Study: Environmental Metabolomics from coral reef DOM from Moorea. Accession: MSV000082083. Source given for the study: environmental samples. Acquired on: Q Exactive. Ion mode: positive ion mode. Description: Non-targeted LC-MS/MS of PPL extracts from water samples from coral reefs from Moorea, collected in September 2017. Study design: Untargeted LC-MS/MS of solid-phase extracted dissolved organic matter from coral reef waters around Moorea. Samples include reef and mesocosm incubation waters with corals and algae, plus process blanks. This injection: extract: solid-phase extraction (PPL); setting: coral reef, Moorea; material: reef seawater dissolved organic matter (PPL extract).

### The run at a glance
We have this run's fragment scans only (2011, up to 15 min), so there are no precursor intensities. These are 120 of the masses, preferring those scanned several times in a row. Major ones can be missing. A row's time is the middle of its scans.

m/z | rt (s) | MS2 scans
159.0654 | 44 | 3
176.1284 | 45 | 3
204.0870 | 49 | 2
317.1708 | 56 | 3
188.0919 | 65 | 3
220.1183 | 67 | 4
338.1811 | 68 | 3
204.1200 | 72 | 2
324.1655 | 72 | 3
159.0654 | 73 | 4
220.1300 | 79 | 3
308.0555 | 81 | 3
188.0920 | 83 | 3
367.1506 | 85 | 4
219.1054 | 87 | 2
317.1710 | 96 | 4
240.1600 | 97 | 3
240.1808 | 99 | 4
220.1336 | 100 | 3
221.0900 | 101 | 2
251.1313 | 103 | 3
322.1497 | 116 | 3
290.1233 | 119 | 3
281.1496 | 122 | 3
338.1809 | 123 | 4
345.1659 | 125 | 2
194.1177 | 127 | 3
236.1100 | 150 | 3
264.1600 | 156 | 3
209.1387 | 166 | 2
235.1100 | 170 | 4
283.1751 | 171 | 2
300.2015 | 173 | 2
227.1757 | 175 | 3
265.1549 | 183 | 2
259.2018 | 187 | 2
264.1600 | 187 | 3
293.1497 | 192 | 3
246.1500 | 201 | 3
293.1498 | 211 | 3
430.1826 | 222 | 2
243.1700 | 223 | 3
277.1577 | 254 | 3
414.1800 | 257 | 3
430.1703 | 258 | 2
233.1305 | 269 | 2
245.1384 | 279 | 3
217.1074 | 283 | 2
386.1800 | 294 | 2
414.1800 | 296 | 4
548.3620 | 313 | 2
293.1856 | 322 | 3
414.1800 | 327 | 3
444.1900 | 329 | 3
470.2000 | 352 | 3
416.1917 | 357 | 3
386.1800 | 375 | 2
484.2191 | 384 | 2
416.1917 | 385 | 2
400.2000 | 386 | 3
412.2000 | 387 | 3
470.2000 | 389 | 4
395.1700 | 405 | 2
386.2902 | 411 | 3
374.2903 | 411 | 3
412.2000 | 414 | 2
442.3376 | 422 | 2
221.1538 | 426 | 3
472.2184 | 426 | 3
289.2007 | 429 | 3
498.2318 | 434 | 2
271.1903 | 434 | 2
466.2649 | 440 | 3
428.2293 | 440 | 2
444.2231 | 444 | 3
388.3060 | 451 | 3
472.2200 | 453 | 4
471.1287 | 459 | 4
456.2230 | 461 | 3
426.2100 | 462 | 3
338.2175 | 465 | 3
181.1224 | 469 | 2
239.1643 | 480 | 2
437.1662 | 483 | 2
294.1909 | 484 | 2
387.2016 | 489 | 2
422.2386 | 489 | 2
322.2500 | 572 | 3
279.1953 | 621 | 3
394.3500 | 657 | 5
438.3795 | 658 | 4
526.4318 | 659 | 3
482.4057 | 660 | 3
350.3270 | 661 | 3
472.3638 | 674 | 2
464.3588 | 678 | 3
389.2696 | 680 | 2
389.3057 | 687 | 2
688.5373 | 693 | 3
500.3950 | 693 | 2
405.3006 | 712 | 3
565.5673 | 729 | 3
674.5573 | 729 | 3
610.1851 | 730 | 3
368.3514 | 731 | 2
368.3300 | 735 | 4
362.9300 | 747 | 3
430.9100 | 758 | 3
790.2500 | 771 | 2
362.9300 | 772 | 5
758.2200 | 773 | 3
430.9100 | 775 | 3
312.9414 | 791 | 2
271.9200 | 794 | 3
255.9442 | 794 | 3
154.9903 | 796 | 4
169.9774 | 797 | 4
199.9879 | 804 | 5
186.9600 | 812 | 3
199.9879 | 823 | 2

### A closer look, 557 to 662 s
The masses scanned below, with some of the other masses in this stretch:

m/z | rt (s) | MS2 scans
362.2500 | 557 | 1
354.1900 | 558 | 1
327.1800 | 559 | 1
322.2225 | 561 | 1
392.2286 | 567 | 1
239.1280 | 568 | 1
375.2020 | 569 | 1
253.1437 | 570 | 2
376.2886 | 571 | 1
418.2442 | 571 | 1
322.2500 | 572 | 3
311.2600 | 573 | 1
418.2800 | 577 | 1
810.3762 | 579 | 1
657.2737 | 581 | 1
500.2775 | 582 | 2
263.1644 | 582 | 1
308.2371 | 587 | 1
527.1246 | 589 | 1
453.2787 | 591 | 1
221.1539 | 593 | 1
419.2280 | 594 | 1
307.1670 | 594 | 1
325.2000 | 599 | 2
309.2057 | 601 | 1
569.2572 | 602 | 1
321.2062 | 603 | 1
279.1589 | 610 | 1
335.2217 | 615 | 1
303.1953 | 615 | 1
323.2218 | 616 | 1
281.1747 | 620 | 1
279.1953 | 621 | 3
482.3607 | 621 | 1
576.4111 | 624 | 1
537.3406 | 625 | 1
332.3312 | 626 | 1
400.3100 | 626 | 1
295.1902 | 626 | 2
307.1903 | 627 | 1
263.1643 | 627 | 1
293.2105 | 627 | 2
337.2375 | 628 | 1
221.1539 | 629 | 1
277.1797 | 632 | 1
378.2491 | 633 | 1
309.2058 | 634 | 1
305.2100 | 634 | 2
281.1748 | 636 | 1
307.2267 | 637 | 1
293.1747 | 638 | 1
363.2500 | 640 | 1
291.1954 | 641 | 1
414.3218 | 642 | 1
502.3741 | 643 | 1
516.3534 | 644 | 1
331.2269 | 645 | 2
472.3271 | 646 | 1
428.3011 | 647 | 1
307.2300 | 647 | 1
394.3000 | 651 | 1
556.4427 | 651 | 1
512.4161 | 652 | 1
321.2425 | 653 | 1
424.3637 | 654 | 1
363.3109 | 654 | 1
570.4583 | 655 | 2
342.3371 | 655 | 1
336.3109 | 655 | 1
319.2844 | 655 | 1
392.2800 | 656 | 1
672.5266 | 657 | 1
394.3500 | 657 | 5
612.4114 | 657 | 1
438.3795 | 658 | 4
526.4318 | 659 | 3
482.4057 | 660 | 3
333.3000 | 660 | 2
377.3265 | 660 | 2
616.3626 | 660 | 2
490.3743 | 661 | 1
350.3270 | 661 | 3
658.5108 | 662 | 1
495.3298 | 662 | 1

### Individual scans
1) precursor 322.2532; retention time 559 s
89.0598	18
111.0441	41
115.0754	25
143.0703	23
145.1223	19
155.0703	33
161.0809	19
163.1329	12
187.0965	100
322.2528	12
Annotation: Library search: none. No formula scored well. Low-mass fragments fit 145.1223 C8H17O2+, 115.0754 C6H11O2+, 111.0441 C6H7O2+, 89.0598 C4H9O2+.

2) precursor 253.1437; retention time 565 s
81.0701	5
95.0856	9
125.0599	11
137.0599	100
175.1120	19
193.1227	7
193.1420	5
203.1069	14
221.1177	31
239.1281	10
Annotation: Likely formula C14H20O4 ([M+H]+, ion C14H21O4+).
Peak formulas, by exact mass: 81.0701 = C6H9+; 95.0856 = C7H11+; 125.0599 = C7H9O2+; 137.0599 = C8H9O2+; 175.1120 = C12H15O+; 193.1227 = C12H17O2+; 203.1069 = C13H15O2+; 221.1177 = C13H17O3+; 239.1281 = C13H19O4+

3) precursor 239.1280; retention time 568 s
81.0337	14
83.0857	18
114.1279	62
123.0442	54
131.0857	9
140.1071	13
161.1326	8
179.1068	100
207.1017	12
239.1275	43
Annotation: Likely formula C13H18O4 ([M+H]+, ion C13H19O4+).
Peak formulas, by exact mass: 81.0337 = C5H5O+; 83.0857 = C6H11+; 123.0442 = C7H7O2+; 131.0857 = C10H11+; 161.1326 = C12H17+; 179.1068 = C11H15O2+; 207.1017 = C12H15O3+; 239.1275 = C13H19O4+ (precursor)

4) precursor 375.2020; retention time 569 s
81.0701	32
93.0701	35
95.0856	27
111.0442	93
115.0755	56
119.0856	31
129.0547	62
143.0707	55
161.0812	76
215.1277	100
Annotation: Likely formula C18H30O8 ([M+H]+, ion C18H31O8+). A better scan would help confirm this.
Chance of each structure for C18H30O8 [M+H]+: COC(=O)CCCCC(=O)OCCCCOC(=O)CCCCC(=O)OC, p=13%; none of these, p=87%
Peak formulas, by exact mass: 81.0701 = C6H9+; 93.0701 = C7H9+; 95.0856 = C7H11+; 111.0442 = C6H7O2+; 115.0755 = C6H11O2+; 119.0856 = C9H11+; 129.0547 = C6H9O3+; 143.0707 = C7H11O3+; 161.0812 = C7H13O4+; 215.1277 = C11H19O4+

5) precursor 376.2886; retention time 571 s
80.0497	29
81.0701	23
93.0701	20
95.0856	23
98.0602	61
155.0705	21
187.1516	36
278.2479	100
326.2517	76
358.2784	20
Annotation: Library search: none. Ranked ion formulas (unconfirmed): C20H42NO3S+ 0.52. Top candidate: [M+H]+ of C20H41NO3S. Under C20H42NO3S+: fragment formulas: 358.2784 C20H40NO2S+, 326.2517 C19H36NOS+, 278.2479 C18H32NO+, 187.1516 C11H23S+, 155.0705 C8H11O3+, 98.0602 C5H8NO+, 95.0856 C7H11+, 93.0701 C7H9+, 81.0701 C6H9+, 80.0497 C5H6N+. Neutral losses: H2O to 358.2784.

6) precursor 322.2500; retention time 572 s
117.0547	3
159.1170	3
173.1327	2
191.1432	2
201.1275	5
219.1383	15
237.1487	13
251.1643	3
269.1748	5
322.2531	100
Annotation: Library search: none. No formula scored well. Low-mass fragments fit 173.1327 C13H17+, 159.1170 C12H15+, 117.0547 C5H9O3+.

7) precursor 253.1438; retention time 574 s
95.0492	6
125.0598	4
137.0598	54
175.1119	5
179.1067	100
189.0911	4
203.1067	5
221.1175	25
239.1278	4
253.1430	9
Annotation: Likely formula C14H20O4 ([M+H]+, ion C14H21O4+).
Peak formulas, by exact mass: 95.0492 = C6H7O+; 137.0598 = C8H9O2+; 175.1119 = C12H15O+; 179.1067 = C11H15O2+; 203.1067 = C13H15O2+; 221.1175 = C13H17O3+; 253.1430 = C14H21O4+ (precursor)

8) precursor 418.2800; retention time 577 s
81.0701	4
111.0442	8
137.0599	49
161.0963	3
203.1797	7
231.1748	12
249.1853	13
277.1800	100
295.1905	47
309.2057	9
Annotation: Tentative composition C21H40NO7+. Another ion of the same compound would help confirm this. Some main peaks are unassigned, so the spectrum may be mixed.

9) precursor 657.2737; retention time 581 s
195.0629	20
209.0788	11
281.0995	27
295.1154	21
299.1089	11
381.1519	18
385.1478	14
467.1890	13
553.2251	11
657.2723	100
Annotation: Likely formula C29H46O15 ([M+Na]+, ion C29H46NaO15+). Likely class: Carboxylic acids and derivatives.
Chance of each structure for C29H46O15 [M+Na]+: COC(=O)CC(C)OC(=O)CC(C)OC(=O)CC(C)OC(=O)CC(C)OC(=O)CC(C)OC(=O)CC(C)OC(=O)CC(C)O (in silico), p=18%; none of these, p=82%
Peak formulas, by exact mass: 195.0629 = C8H12NaO4+; 209.0788 = C9H14NaO4+; 281.0995 = C12H18NaO6+; 295.1154 = C13H20NaO6+; 381.1519 = C17H26NaO8+; 385.1478 = C16H26NaO9+; 467.1890 = C21H32NaO10+; 553.2251 = C25H38NaO12+; 657.2723 = C29H46NaO15+ (precursor)

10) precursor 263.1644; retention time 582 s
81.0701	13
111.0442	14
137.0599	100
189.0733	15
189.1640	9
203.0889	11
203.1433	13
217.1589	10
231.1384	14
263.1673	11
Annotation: Composition C16H23O3+; not identified further.
Peak formulas, by exact mass: 81.0701 = C6H9+; 111.0442 = C6H7O2+; 137.0599 = C8H9O2+; 189.1640 = C14H21+; 203.1433 = C14H19O+; 217.1589 = C15H21O+; 231.1384 = C15H19O2+; 263.1673 = C16H23O3+ (precursor)

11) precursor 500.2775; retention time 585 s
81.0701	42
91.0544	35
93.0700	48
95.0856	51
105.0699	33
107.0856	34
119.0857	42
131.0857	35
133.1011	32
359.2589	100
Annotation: Level 3: LPE 20:5 | C25H42NO7P | [M+H]+.
Peak formulas, by exact mass: 81.0701 = C6H9+; 91.0544 = C7H7+; 93.0700 = C7H9+; 95.0856 = C7H11+; 105.0699 = C8H9+; 107.0856 = C8H11+; 119.0857 = C9H11+; 131.0857 = C10H11+; 133.1011 = C10H13+; 359.2589 = C23H35O3+

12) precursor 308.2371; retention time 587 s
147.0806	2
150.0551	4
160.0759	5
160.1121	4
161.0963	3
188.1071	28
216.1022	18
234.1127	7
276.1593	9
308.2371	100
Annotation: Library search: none. No formula scored well. Low-mass fragments fit 160.1121 C11H14N+.

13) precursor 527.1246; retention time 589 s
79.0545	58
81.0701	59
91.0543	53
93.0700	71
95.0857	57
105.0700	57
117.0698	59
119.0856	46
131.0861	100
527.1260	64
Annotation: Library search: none. Ranked ion formulas (unconfirmed): C19H27O17+ 0.89; C32H19N2O6+ 0.11. Under C19H27O17+: fragments: 131.0861 C10H11+, 119.0856 C9H11+, 117.0698 C9H9+, 105.0700 C8H9+, 95.0857 C7H11+, 93.0700 C7H9+, 91.0543 C7H7+, 81.0701 C6H9+, 79.0545 C6H7+.

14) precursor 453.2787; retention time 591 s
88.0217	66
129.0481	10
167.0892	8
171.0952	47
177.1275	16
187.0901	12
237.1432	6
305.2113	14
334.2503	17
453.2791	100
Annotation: Level 4: C24H40N2O4S | [M+H]+.
Peak formulas, by exact mass: 88.0217 = C3H6NS+; 129.0481 = C5H9N2S+; 167.0892 = C10H15S+; 171.0952 = C8H15N2S+; 177.1275 = C12H17O+; 187.0901 = C8H15N2OS+; 237.1432 = C13H21N2S+; 305.2113 = C19H29O3+; 334.2503 = C21H34O3+•; 453.2791 = C24H41N2O4S+ (precursor)

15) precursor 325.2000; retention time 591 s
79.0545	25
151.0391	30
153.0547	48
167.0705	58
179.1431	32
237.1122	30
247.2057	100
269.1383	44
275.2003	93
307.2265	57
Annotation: Likely formula C18H28O5 ([M+H]+, ion C18H29O5+).
Peak formulas, by exact mass: 79.0545 = C6H7+; 151.0391 = C8H7O3+; 153.0547 = C8H9O3+; 167.0705 = C9H11O3+; 179.1431 = C12H19O+; 237.1122 = C13H17O4+; 247.2057 = C17H27O+; 269.1383 = C14H21O5+

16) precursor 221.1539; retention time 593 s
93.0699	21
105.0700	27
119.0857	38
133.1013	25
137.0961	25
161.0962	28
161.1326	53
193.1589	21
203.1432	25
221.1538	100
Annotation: Composition C14H21O2+; not identified further.
Peak formulas, by exact mass: 93.0699 = C7H9+; 105.0700 = C8H9+; 119.0857 = C9H11+; 133.1013 = C10H13+; 137.0961 = C9H13O+; 161.0962 = C11H13O+; 161.1326 = C12H17+; 193.1589 = C13H21O+; 203.1432 = C14H19O+; 221.1538 = C14H21O2+ (precursor)

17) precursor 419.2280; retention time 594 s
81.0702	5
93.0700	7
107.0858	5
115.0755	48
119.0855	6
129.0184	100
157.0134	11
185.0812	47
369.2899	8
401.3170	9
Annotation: Likely formula C20H34O9 ([M+H]+, ion C20H35O9+). Likely class: Carboxylic acids and derivatives.
Chance of each structure for C20H34O9 [M+H]+: CCCCOC(=O)COC(=O)CC(O)(CC(=O)OCCCC)C(=O)OCCCC, p=9%; CCCCOC(=O)COC(=O)C(O)(CC(=O)OCCCC)CC(=O)OCCCC, p=7%; none of these, p=84%
Peak formulas, by exact mass: 81.0702 = C6H9+; 93.0700 = C7H9+; 107.0858 = C8H11+; 115.0755 = C6H11O2+; 119.0855 = C9H11+; 129.0184 = C5H5O4+; 157.0134 = C6H5O5+; 185.0812 = C9H13O4+

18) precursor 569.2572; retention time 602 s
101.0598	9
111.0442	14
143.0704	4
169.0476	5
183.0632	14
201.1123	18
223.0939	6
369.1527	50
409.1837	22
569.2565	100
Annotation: Likely formula C26H42O12 ([M+Na]+, ion C26H42NaO12+). Likely class: Carboxylic acids and derivatives.
Peak formulas, by exact mass: 101.0598 = C5H9O2+; 111.0442 = C6H7O2+; 143.0704 = C7H11O3+; 169.0476 = C6H10NaO4+; 183.0632 = C7H12NaO4+; 201.1123 = C10H17O4+; 223.0939 = C10H16NaO4+; 369.1527 = C16H26NaO8+; 409.1837 = C19H30NaO8+; 569.2565 = C26H42NaO12+ (precursor)

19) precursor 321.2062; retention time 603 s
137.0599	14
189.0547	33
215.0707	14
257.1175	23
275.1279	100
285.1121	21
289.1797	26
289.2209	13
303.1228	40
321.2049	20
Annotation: Tentative composition C19H29O4+. Some main peaks are unassigned, so the spectrum may be mixed.

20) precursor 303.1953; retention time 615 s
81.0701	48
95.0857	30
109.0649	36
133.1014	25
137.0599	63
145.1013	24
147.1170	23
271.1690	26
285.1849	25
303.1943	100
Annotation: Composition C19H27O3+; not identified further. Likely class: Steroids and steroid derivatives.
Peak formulas, by exact mass: 81.0701 = C6H9+; 95.0857 = C7H11+; 109.0649 = C7H9O+; 133.1014 = C10H13+; 137.0599 = C8H9O2+; 145.1013 = C11H13+; 147.1170 = C11H15+; 271.1690 = C18H23O2+; 285.1849 = C19H25O2+; 303.1943 = C19H27O3+ (precursor)

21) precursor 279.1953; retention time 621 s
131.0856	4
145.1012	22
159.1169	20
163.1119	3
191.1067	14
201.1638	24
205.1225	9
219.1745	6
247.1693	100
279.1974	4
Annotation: Composition C17H27O3+; not identified further.
Peak formulas, by exact mass: 145.1012 = C11H13+; 159.1169 = C12H15+; 191.1067 = C12H15O2+; 201.1638 = C15H21+; 205.1225 = C13H17O2+; 219.1745 = C15H23O+; 247.1693 = C16H23O2+; 279.1974 = C17H27O3+ (precursor)

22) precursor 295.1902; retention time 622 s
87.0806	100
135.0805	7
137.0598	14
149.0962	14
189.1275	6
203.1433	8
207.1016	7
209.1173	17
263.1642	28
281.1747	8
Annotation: Likely formula C17H26O4 ([M+H]+, ion C17H27O4+). A better scan would help confirm this.
Peak formulas, by exact mass: 87.0806 = C5H11O+; 135.0805 = C9H11O+; 137.0598 = C8H9O2+; 149.0962 = C10H13O+; 189.1275 = C13H17O+; 203.1433 = C14H19O+; 207.1016 = C12H15O3+; 209.1173 = C12H17O3+; 263.1642 = C16H23O3+; 281.1747 = C16H25O4+

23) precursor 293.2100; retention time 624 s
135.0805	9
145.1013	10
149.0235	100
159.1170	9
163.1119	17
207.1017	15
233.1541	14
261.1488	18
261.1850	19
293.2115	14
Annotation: Composition C18H29O3+; not identified further.

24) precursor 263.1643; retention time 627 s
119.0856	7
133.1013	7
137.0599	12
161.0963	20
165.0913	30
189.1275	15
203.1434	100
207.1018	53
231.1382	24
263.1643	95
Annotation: Composition C16H23O3+; not identified further.
Peak formulas, by exact mass: 119.0856 = C9H11+; 133.1013 = C10H13+; 137.0599 = C8H9O2+; 161.0963 = C11H13O+; 165.0913 = C10H13O2+; 189.1275 = C13H17O+; 203.1434 = C14H19O+; 207.1018 = C12H15O3+; 231.1382 = C15H19O2+; 263.1643 = C16H23O3+ (precursor)

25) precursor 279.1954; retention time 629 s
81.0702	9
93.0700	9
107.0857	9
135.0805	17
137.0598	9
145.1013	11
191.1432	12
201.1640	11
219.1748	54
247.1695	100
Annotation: Level 3: related to the [M+H-2H2O]+ ion of Canangalia H, COC(=O)C=C(C)CCC1C(C)(O)CCC(O)C1(C)C, with +CH2O (+30.0106 Da). That gives C17H27O3+. The scaffold is a hypothesis.
Peak formulas, by exact mass: 81.0702 = C6H9+; 93.0700 = C7H9+; 107.0857 = C8H11+; 135.0805 = C9H11O+; 145.1013 = C11H13+; 191.1432 = C13H19O+; 219.1748 = C15H23O+; 247.1695 = C16H23O2+

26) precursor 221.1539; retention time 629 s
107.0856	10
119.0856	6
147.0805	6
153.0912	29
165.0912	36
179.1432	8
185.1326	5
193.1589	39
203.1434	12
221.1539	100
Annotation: Composition C14H21O2+; not identified further.
Peak formulas, by exact mass: 107.0856 = C8H11+; 119.0856 = C9H11+; 147.0805 = C10H11O+; 153.0912 = C9H13O2+; 165.0912 = C10H13O2+; 179.1432 = C12H19O+; 185.1326 = C14H17+; 193.1589 = C13H21O+; 203.1434 = C14H19O+; 221.1539 = C14H21O2+ (precursor)

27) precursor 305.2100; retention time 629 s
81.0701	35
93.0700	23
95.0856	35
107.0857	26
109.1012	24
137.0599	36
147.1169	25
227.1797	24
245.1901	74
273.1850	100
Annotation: Composition C19H29O3+; not identified further.
Peak formulas, by exact mass: 81.0701 = C6H9+; 93.0700 = C7H9+; 95.0856 = C7H11+; 107.0857 = C8H11+; 109.1012 = C8H13+; 137.0599 = C8H9O2+; 147.1169 = C11H15+; 227.1797 = C17H23+; 245.1901 = C17H25O+; 273.1850 = C18H25O2+

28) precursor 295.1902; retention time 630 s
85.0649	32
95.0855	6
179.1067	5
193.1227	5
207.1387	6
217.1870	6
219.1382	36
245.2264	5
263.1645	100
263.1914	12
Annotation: Likely formula C17H26O4 ([M+H]+, ion C17H27O4+).
Peak formulas, by exact mass: 85.0649 = C5H9O+; 95.0855 = C7H11+; 179.1067 = C11H15O2+; 193.1227 = C12H17O2+; 207.1387 = C13H19O2+; 219.1382 = C14H19O2+; 263.1645 = C16H23O3+

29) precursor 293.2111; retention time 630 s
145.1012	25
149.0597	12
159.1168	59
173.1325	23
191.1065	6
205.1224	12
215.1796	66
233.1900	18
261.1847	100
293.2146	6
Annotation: Composition C18H29O3+; not identified further.
Peak formulas, by exact mass: 145.1012 = C11H13+; 149.0597 = C9H9O2+; 159.1168 = C12H15+; 173.1325 = C13H17+; 191.1065 = C12H15O2+; 205.1224 = C13H17O2+; 215.1796 = C16H23+; 233.1900 = C16H25O+; 261.1847 = C17H25O2+; 293.2146 = C18H29O3+ (precursor)

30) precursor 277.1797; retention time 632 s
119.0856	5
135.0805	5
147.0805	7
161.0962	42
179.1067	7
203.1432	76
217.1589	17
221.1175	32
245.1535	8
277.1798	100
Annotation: Composition C17H25O3+; not identified further.
Peak formulas, by exact mass: 119.0856 = C9H11+; 135.0805 = C9H11O+; 147.0805 = C10H11O+; 161.0962 = C11H13O+; 179.1067 = C11H15O2+; 203.1432 = C14H19O+; 217.1589 = C15H21O+; 221.1175 = C13H17O3+; 245.1535 = C16H21O2+; 277.1798 = C17H25O3+ (precursor)

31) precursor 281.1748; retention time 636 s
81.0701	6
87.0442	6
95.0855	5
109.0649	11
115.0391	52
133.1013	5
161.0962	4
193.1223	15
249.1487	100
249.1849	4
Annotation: Likely formula C16H24O4 ([M+H]+, ion C16H25O4+).
Peak formulas, by exact mass: 81.0701 = C6H9+; 87.0442 = C4H7O2+; 95.0855 = C7H11+; 109.0649 = C7H9O+; 115.0391 = C5H7O3+; 133.1013 = C10H13+; 161.0962 = C11H13O+; 193.1223 = C12H17O2+; 249.1487 = C15H21O3+

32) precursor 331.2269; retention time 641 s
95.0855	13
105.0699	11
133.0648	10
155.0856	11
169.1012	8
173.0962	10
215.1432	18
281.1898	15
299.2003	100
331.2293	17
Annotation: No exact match. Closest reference: prostaglandin J2, CCCCCC(O)C=CC1=C(C=CCCCCC(=O)O)CCC1=O ([M+H-H2O]+ 317.2111), shifted by +14.0157 (+CH2). Ion formula C21H31O3+. The scaffold is a hypothesis.
Peak formulas, by exact mass: 95.0855 = C7H11+; 105.0699 = C8H9+; 133.0648 = C9H9O+; 155.0856 = C12H11+; 169.1012 = C13H13+; 173.0962 = C12H13O+; 215.1432 = C15H19O+; 281.1898 = C20H25O+; 299.2003 = C20H27O2+; 331.2293 = C21H31O3+ (precursor)

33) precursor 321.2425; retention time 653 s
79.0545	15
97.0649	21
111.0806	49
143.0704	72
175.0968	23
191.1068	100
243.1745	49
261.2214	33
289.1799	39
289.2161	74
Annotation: Likely formula C20H32O3 ([M+H]+, ion C20H33O3+).
Peak formulas, by exact mass: 79.0545 = C6H7+; 97.0649 = C6H9O+; 111.0806 = C7H11O+; 143.0704 = C7H11O3+; 191.1068 = C12H15O2+; 243.1745 = C17H23O+; 261.2214 = C18H29O+; 289.2161 = C19H29O2+

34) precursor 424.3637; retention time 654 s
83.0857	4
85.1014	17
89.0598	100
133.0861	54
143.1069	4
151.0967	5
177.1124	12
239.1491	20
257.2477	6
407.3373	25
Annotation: Likely Laureth-5, CCCCCCCCCCCCOCCOCCOCCOCCOCCO or a close isomer (C22H46O6, [M+NH4]+). Likely class: Organooxygen compounds.
Peak formulas, by exact mass: 85.1014 = C6H13+; 151.0967 = C6H15O4+; 239.1491 = C10H23O6+; 407.3373 = C22H47O6+

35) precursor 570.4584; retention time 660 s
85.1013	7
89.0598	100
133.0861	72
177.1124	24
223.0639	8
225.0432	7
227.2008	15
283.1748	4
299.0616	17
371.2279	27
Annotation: Likely formula C29H60O9 ([M+NH4]+, ion C29H64NO9+). Likely class: Organooxygen compounds.
Peak formulas, by exact mass: 85.1013 = C6H13+; 89.0598 = C4H9O2+; 133.0861 = C6H13O3+; 177.1124 = C8H17O4+; 227.2008 = C14H27O2+; 283.1748 = C12H27O7+; 371.2279 = C16H35O9+

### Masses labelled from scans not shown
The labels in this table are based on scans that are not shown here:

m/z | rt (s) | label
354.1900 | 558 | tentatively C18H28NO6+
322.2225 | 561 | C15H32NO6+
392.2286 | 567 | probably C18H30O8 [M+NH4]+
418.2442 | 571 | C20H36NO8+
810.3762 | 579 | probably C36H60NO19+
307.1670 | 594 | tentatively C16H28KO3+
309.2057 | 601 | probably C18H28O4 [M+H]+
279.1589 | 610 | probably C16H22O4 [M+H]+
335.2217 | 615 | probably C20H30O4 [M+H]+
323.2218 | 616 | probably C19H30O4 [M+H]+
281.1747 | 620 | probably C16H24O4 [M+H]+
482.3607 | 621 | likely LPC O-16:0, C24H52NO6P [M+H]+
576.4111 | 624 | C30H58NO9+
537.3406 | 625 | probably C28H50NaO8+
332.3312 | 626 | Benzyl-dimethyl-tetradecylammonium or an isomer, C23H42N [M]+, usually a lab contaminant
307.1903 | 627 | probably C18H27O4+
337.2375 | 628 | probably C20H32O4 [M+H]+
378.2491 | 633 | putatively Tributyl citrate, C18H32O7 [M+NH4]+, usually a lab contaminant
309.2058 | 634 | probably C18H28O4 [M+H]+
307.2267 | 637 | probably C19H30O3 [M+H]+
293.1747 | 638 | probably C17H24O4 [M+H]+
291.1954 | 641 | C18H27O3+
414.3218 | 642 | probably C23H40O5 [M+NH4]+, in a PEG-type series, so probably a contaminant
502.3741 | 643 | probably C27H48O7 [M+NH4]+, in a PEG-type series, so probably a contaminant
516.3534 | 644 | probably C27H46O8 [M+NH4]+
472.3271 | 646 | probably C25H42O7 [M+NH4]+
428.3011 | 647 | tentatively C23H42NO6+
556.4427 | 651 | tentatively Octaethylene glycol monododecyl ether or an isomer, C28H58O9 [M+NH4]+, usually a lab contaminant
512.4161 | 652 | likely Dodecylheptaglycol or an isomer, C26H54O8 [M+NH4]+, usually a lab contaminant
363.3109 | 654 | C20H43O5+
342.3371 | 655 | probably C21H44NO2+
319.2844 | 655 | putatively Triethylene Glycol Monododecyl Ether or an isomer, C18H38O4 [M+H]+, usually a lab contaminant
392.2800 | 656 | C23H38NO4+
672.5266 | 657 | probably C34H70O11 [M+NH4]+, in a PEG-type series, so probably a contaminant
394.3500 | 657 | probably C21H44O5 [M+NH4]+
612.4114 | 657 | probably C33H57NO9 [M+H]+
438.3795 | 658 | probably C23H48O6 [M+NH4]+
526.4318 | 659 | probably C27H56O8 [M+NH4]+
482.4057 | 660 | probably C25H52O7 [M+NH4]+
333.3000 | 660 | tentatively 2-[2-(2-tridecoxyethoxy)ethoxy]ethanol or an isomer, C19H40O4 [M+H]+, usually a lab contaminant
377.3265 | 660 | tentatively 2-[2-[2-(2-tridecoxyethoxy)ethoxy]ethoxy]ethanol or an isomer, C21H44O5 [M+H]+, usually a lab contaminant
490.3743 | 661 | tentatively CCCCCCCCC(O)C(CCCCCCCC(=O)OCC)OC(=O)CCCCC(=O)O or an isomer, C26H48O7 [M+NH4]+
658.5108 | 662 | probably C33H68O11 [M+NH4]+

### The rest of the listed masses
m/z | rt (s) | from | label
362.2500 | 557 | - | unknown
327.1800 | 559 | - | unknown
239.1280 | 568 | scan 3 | probably C13H18O4 [M+H]+
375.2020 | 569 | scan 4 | probably C18H30O8 [M+H]+
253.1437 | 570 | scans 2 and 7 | probably C14H20O4 [M+H]+
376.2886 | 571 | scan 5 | unknown
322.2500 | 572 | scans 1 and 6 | unknown
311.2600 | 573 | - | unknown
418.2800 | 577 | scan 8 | tentatively C21H40NO7+ (the spectrum may be mixed)
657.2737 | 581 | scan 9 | probably C29H46O15 [M+Na]+
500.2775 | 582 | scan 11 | LPE 20:5, C25H42NO7P [M+H]+
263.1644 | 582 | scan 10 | C16H23O3+
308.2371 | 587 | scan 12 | unknown
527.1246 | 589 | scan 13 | unknown
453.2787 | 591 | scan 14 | probably C24H40N2O4S [M+H]+
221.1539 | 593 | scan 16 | C14H21O2+
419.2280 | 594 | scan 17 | probably C20H34O9 [M+H]+
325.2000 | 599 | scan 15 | probably C18H28O5 [M+H]+
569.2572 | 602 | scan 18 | probably C26H42O12 [M+Na]+
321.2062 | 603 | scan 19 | tentatively C19H29O4+ (the spectrum may be mixed)
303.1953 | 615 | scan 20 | C19H27O3+
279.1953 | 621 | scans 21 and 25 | C17H27O3+
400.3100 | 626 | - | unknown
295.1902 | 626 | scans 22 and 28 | probably C17H26O4 [M+H]+
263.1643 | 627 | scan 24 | C16H23O3+
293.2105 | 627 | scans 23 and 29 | probably C18H29O3+
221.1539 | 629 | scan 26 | C14H21O2+
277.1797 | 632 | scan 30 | C17H25O3+
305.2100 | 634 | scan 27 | C19H29O3+
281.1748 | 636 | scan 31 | probably C16H24O4 [M+H]+
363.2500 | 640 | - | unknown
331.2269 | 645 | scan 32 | C21H31O3+
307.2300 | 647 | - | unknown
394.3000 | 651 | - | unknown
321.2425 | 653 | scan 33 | probably C20H32O3 [M+H]+
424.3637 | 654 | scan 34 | likely Laureth-5 or an isomer, C22H46O6 [M+NH4]+, usually a lab contaminant
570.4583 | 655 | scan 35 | probably C29H60O9 [M+NH4]+
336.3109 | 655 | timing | probably [M+NH4]+ of the molecule that gives 319.2844 (putatively Triethylene Glycol Monododecyl Ether or an isomer), usually a lab contaminant
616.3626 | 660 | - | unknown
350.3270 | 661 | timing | probably [M+NH4]+ of the molecule that gives 333.3000 (tentatively 2-[2-(2-tridecoxyethoxy)ethoxy]ethanol or an isomer), usually a lab contaminant
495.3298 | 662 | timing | probably [M+Na]+ of the molecule that gives 490.3743 (C26H48O7)

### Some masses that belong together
- At 655 s, 2 masses probably come from one molecule, putatively Triethylene Glycol Monododecyl Ether or an isomer (C18H38O4), usually a lab contaminant: 319.2844 [M+H]+ and 336.3109 [M+NH4]+.
- At 660 s, 2 masses probably come from one molecule, tentatively 2-[2-(2-tridecoxyethoxy)ethoxy]ethanol or an isomer (C19H40O4), usually a lab contaminant: 333.3000 [M+H]+ and 350.3270 [M+NH4]+.
- At 661 s, 2 masses probably come from one molecule, tentatively CCCCCCCCC(O)C(CCCCCCCC(=O)OCC)OC(=O)CCCCC(=O)O or an isomer (C26H48O7): 490.3743 [M+NH4]+ and 495.3298 [M+Na]+.